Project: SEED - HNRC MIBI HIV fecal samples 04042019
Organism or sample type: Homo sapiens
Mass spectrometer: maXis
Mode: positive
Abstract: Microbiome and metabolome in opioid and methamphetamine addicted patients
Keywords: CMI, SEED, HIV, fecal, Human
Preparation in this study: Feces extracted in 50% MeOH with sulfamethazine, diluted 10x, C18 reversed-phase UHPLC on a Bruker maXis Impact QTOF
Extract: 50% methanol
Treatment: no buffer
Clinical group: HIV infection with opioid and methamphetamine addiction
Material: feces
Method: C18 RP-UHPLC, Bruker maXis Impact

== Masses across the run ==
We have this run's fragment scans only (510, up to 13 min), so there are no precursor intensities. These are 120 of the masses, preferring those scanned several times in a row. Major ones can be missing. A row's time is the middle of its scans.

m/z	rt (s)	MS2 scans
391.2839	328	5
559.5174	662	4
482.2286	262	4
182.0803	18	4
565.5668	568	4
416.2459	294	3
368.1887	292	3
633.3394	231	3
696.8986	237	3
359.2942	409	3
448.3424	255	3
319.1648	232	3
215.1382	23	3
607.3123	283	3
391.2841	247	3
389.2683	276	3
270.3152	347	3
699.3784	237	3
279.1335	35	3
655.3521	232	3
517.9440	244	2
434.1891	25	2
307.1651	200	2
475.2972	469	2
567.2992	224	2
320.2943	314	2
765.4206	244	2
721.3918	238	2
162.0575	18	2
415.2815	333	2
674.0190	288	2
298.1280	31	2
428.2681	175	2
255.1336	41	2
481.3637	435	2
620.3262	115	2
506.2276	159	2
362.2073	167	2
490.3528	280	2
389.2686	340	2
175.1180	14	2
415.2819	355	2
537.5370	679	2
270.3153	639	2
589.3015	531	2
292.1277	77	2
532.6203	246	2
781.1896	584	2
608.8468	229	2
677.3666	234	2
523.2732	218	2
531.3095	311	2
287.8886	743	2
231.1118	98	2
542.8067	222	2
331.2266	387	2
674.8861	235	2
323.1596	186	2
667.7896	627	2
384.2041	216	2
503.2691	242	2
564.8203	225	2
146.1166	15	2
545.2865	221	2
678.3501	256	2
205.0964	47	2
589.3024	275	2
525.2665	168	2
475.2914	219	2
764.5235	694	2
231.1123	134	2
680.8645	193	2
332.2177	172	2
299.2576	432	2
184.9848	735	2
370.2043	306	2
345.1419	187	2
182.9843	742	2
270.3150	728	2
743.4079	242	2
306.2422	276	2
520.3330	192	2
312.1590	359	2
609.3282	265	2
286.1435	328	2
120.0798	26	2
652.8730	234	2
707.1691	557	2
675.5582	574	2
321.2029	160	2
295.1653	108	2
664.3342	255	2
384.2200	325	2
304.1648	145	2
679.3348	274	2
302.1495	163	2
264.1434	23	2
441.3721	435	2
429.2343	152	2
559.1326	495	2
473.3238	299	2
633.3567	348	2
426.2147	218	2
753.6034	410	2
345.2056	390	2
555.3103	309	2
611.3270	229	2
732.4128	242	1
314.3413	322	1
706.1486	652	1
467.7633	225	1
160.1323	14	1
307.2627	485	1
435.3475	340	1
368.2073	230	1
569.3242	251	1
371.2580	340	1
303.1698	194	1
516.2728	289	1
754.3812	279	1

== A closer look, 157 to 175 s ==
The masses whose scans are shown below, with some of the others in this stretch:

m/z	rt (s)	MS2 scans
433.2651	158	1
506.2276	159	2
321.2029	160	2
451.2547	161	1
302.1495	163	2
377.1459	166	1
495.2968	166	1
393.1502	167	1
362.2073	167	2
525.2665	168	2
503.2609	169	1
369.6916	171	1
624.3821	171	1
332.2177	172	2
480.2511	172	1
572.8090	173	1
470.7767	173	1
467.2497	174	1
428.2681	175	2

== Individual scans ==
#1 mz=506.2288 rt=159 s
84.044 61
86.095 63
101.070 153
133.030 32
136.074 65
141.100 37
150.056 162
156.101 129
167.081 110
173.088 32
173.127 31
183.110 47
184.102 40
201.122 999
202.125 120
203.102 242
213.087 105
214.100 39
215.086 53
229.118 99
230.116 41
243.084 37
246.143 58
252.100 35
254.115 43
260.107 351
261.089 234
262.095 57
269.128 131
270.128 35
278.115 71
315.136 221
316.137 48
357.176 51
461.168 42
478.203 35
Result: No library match. No confident formula. Low-mass fragments fit 167.081 C8H11N2O2+, 156.101 C8H14NO2+, 101.070 C4H9N2O+, 84.044 C4H6NO+.

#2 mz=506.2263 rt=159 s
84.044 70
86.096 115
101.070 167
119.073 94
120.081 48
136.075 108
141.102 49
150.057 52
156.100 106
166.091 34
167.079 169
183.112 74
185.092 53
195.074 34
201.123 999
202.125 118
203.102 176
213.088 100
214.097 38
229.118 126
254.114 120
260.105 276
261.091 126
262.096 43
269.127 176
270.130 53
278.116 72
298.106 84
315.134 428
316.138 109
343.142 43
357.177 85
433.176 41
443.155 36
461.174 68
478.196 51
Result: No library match. No confident formula. Low-mass fragments fit 136.075 C8H10NO+, 101.070 C4H9N2O+, 86.096 C5H12N+, 84.044 C4H6NO+.

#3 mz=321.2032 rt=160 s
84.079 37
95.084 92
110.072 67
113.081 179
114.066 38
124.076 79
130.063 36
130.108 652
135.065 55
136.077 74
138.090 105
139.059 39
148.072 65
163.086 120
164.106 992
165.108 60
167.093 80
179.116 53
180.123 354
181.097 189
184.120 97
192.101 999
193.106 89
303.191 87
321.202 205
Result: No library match. Ranked ion formulas (unconfirmed): C15H25N6O2+ 0.14. Low-mass fragments fit 113.081 C4H9N4+, 95.084 C7H11+.

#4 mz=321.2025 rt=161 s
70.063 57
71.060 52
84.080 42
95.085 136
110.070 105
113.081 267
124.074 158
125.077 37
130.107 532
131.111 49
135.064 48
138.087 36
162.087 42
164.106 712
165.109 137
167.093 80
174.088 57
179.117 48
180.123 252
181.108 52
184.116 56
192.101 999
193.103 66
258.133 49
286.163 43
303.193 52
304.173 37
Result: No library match. Ranked ion formulas (unconfirmed): C15H25N6O2+ 0.13. Low-mass fragments fit 113.081 C4H9N4+, 110.070 C5H8N3+, 95.085 C7H11+, 71.060 C3H7N2+.

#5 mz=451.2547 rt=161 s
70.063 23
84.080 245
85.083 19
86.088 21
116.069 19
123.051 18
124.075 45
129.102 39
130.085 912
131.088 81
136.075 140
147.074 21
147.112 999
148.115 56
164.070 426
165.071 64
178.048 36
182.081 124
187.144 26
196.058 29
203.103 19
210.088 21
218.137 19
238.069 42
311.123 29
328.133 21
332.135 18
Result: Best ion formula, uncertain: C22H35N4O6+. Estimated probability 0.57.
Peak assignments:
- 84.080 = C5H10N+
- 124.075 = C7H10NO+
- 130.085 = C6H12NO2+
- 136.075 = C8H10NO+
- 147.112 = C6H15N2O2+
- 164.070 = C9H10NO2+
- 182.081 = C9H12NO3+
- 238.069 = C11H12NO5+

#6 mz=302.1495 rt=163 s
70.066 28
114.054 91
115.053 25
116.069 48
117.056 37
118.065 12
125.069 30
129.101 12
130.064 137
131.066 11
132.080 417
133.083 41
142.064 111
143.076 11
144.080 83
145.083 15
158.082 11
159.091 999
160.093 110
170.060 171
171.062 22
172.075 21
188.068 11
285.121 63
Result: [M+H]+ of C16H19N3O3; probably trp-pro, NC(Cc1c[nH]c2ccccc12)C(=O)N1CCCC1C(=O)O or a near isomer. Estimated probability 0.85. Likely class: Carboxylic acids and derivatives.
Peak assignments:
- 114.054 = C5H8NO2+
- 116.069 = C5H10NO2+
- 130.064 = C9H8N+
- 132.080 = C9H10N+
- 142.064 = C10H8N+
- 144.080 = C10H10N+
- 159.091 = C10H11N2+
- 170.060 = C11H8NO+
- 285.121 = C16H17N2O3+

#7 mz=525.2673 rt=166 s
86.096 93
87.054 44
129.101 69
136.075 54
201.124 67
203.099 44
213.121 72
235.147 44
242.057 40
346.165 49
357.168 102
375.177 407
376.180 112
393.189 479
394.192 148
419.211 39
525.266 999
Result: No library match. No confident formula. Low-mass fragments fit 136.075 C8H10NO+, 87.054 C3H7N2O+, 86.096 C5H12N+.

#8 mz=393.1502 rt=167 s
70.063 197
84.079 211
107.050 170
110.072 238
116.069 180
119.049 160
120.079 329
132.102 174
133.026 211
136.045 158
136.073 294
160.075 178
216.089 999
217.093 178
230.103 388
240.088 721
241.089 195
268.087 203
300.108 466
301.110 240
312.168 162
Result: Tentatively COC(=O)NC(C(=O)OC)C(O)Cc1c(C)nc2n(C)c3nc[nH]c3c(=O)n12 (C16H20N6O6, [M+H]+). Estimated probability 0.51.
Possible structures for C16H20N6O6 [M+H]+ (probability):
- COC(=O)NC(C(=O)OC)C(O)Cc1c(C)nc2n(C)c3nc[nH]c3c(=O)n12 (51%)
- something else (49%)
Peak assignments:
- 119.049 = C8H7O+
- 132.102 = C6H14NO2+
- 160.075 = C10H10NO+
- 216.089 = C12H12N2O2+•
- 230.103 = C11H12N5O+
- 240.088 = C14H12N2O2+•
- 300.108 = C14H14N5O3+

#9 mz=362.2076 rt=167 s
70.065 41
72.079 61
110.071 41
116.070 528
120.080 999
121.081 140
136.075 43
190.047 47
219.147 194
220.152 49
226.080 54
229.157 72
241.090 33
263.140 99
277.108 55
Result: [M+H]+ of C19H27N3O4; a weak lead is Phe-Val-Pro, CC(C)C(NC(=O)C(N)Cc1ccccc1)C(=O)N1CCCC1C(=O)O or something close to it. Estimated probability 0.50. Likely class: Carboxylic acids and derivatives.
Possible structures for C19H27N3O4 [M+H]+ (probability):
- Phe-Val-Pro, CC(C)C(NC(=O)C(N)Cc1ccccc1)C(=O)N1CCCC1C(=O)O (9%)
- Val-Phe-Pro, CC(C)C(N)C(=O)NC(Cc1ccccc1)C(=O)N1CCCC1C(=O)O (7%)
- something else (84%)
Peak assignments:
- 70.065 = C4H8N+
- 110.071 = C5H8N3+
- 116.070 = C5H10NO2+
- 120.080 = C8H10N+
- 136.075 = C8H10NO+
- 219.147 = C13H19N2O+
- 226.080 = C9H12N3O4+
- 229.157 = C16H21O+

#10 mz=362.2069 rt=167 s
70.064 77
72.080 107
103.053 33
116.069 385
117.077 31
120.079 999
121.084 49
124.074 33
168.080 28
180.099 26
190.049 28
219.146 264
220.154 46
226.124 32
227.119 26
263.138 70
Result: Likely formula C19H27N3O4 ([M+H]+, ion C19H28N3O4+). Estimated probability 0.82. Likely class: Carboxylic acids and derivatives.
Possible structures for C19H27N3O4 [M+H]+ (probability):
- Val-Phe-Pro, CC(C)C(N)C(=O)NC(Cc1ccccc1)C(=O)N1CCCC1C(=O)O (43%)
- something else (57%)
Peak assignments:
- 70.064 = C4H8N+
- 72.080 = C4H10N+
- 116.069 = C5H10NO2+
- 120.079 = C8H10N+
- 220.154 = C10H22NO4+
- 263.138 = C14H19N2O3+

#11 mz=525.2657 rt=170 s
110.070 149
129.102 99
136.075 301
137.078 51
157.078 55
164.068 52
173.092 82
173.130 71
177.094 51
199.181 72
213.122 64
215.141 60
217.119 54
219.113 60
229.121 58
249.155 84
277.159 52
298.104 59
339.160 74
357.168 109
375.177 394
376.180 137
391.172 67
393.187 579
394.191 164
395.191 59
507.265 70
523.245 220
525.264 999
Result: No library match. No confident formula. Low-mass fragments fit 129.102 C6H13N2O+, 110.070 C5H8N3+.

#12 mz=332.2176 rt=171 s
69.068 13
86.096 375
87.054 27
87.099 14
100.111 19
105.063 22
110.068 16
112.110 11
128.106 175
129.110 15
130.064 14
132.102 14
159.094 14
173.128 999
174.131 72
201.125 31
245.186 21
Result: Likely formula C15H29N3O5 ([M+H]+, ion C15H30N3O5+). Estimated probability 0.98. Likely class: Carboxylic acids and derivatives.
Possible structures for C15H29N3O5 [M+H]+ (probability):
- Ser-Ile-Ile, CCC(C)C(NC(=O)C(NC(=O)C(N)CO)C(C)CC)C(=O)O (16%)
- Ser-Ile-Leu, CCC(C)C(NC(=O)C(N)CO)C(=O)NC(CC(C)C)C(=O)O (10%)
- Ser-Leu-Leu, CC(C)CC(NC(=O)C(CC(C)C)NC(=O)C(N)CO)C(=O)O (4%)
- Ser-Leu-Ile, CCC(C)C(NC(=O)C(CC(C)C)NC(=O)C(N)CO)C(=O)O (4%)
- something else (66%)
Peak assignments:
- 86.096 = C5H12N+
- 128.106 = C7H14NO+
- 173.128 = C8H17N2O2+

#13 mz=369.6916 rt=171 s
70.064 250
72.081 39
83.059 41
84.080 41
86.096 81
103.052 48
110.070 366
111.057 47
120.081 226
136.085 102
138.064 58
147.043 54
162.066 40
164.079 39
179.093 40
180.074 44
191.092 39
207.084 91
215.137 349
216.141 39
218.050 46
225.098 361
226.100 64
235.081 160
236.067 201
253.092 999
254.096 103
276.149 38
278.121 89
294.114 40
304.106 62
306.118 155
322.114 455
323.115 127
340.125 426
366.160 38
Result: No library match. No confident formula. Low-mass fragments fit 120.081 C8H10N+, 86.096 C5H12N+, 70.064 C4H8N+.

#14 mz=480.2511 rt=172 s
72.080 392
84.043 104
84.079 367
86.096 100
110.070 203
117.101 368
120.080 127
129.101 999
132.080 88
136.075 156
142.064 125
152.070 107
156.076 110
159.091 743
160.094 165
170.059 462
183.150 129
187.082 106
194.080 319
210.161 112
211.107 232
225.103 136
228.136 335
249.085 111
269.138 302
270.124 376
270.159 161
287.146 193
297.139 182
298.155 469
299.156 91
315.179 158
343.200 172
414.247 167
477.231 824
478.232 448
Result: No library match. No confident formula. Low-mass fragments fit 159.091 C10H11N2+, 156.076 C6H10N3O2+, 152.070 C8H10NO2+, 142.064 C10H8N+, 136.075 C8H10NO+, 132.080 C9H10N+, 120.080 C8H10N+, 117.101 C5H13N2O+, 110.070 C5H8N3+, 86.096 C5H12N+, 84.043 C4H6NO+, 72.080 C4H10N+.

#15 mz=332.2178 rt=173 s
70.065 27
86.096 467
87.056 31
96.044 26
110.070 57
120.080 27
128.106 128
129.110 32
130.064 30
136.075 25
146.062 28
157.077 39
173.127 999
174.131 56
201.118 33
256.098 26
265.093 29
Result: Likely formula C15H29N3O5 ([M+H]+, ion C15H30N3O5+). Estimated probability 0.97. Likely class: Carboxylic acids and derivatives.
Possible structures for C15H29N3O5 [M+H]+ (probability):
- Ser-Ile-Ile, CCC(C)C(NC(=O)C(NC(=O)C(N)CO)C(C)CC)C(=O)O (16%)
- Ser-Ile-Leu, CCC(C)C(NC(=O)C(N)CO)C(=O)NC(CC(C)C)C(=O)O (10%)
- Ser-Leu-Leu, CC(C)CC(NC(=O)C(CC(C)C)NC(=O)C(N)CO)C(=O)O (4%)
- Ser-Leu-Ile, CCC(C)C(NC(=O)C(CC(C)C)NC(=O)C(N)CO)C(=O)O (4%)
- something else (66%)
Peak assignments:
- 86.096 = C5H12N+
- 110.070 = C5H8N3+
- 128.106 = C7H14NO+
- 173.127 = C8H17N2O2+

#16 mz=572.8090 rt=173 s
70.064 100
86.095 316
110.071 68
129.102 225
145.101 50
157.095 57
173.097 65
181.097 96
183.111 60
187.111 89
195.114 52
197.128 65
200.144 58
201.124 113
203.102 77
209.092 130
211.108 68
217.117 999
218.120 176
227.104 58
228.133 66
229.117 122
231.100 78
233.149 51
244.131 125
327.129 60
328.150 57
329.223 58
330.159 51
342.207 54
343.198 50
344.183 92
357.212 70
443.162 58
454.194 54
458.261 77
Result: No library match. No confident formula. Low-mass fragments fit 129.102 C6H13N2O+, 110.071 C5H8N3+, 70.064 C4H8N+.

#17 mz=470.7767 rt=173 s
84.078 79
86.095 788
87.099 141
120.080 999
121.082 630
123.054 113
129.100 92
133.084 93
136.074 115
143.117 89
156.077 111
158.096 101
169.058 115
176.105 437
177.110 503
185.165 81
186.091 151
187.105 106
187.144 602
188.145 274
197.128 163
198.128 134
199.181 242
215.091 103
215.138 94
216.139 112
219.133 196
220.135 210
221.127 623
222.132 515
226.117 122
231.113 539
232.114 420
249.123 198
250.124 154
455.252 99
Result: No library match. No confident formula. Low-mass fragments fit 158.096 C11H12N+, 143.117 C7H15N2O+, 120.080 C8H10N+.

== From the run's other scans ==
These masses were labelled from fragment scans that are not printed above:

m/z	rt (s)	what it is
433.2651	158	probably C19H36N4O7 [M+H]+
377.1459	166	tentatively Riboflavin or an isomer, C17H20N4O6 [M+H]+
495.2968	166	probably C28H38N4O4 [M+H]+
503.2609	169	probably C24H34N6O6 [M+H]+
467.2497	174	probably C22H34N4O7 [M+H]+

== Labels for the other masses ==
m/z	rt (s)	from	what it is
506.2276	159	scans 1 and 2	no label
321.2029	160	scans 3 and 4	no label
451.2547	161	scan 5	tentatively C22H35N4O6+
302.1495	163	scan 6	likely trp-pro or an isomer, C16H19N3O3 [M+H]+
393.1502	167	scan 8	tentatively COC(=O)NC(C(=O)OC)C(O)Cc1c(C)nc2n(C)c3nc[nH]c3c(=O)n12, C16H20N6O6 [M+H]+
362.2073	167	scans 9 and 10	tentatively Phe-Val-Pro or an isomer, C19H27N3O4 [M+H]+
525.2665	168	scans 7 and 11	no label
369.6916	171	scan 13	no label
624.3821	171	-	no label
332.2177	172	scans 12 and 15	probably C15H29N3O5 [M+H]+
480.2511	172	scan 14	no label
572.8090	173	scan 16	no label
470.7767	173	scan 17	no label
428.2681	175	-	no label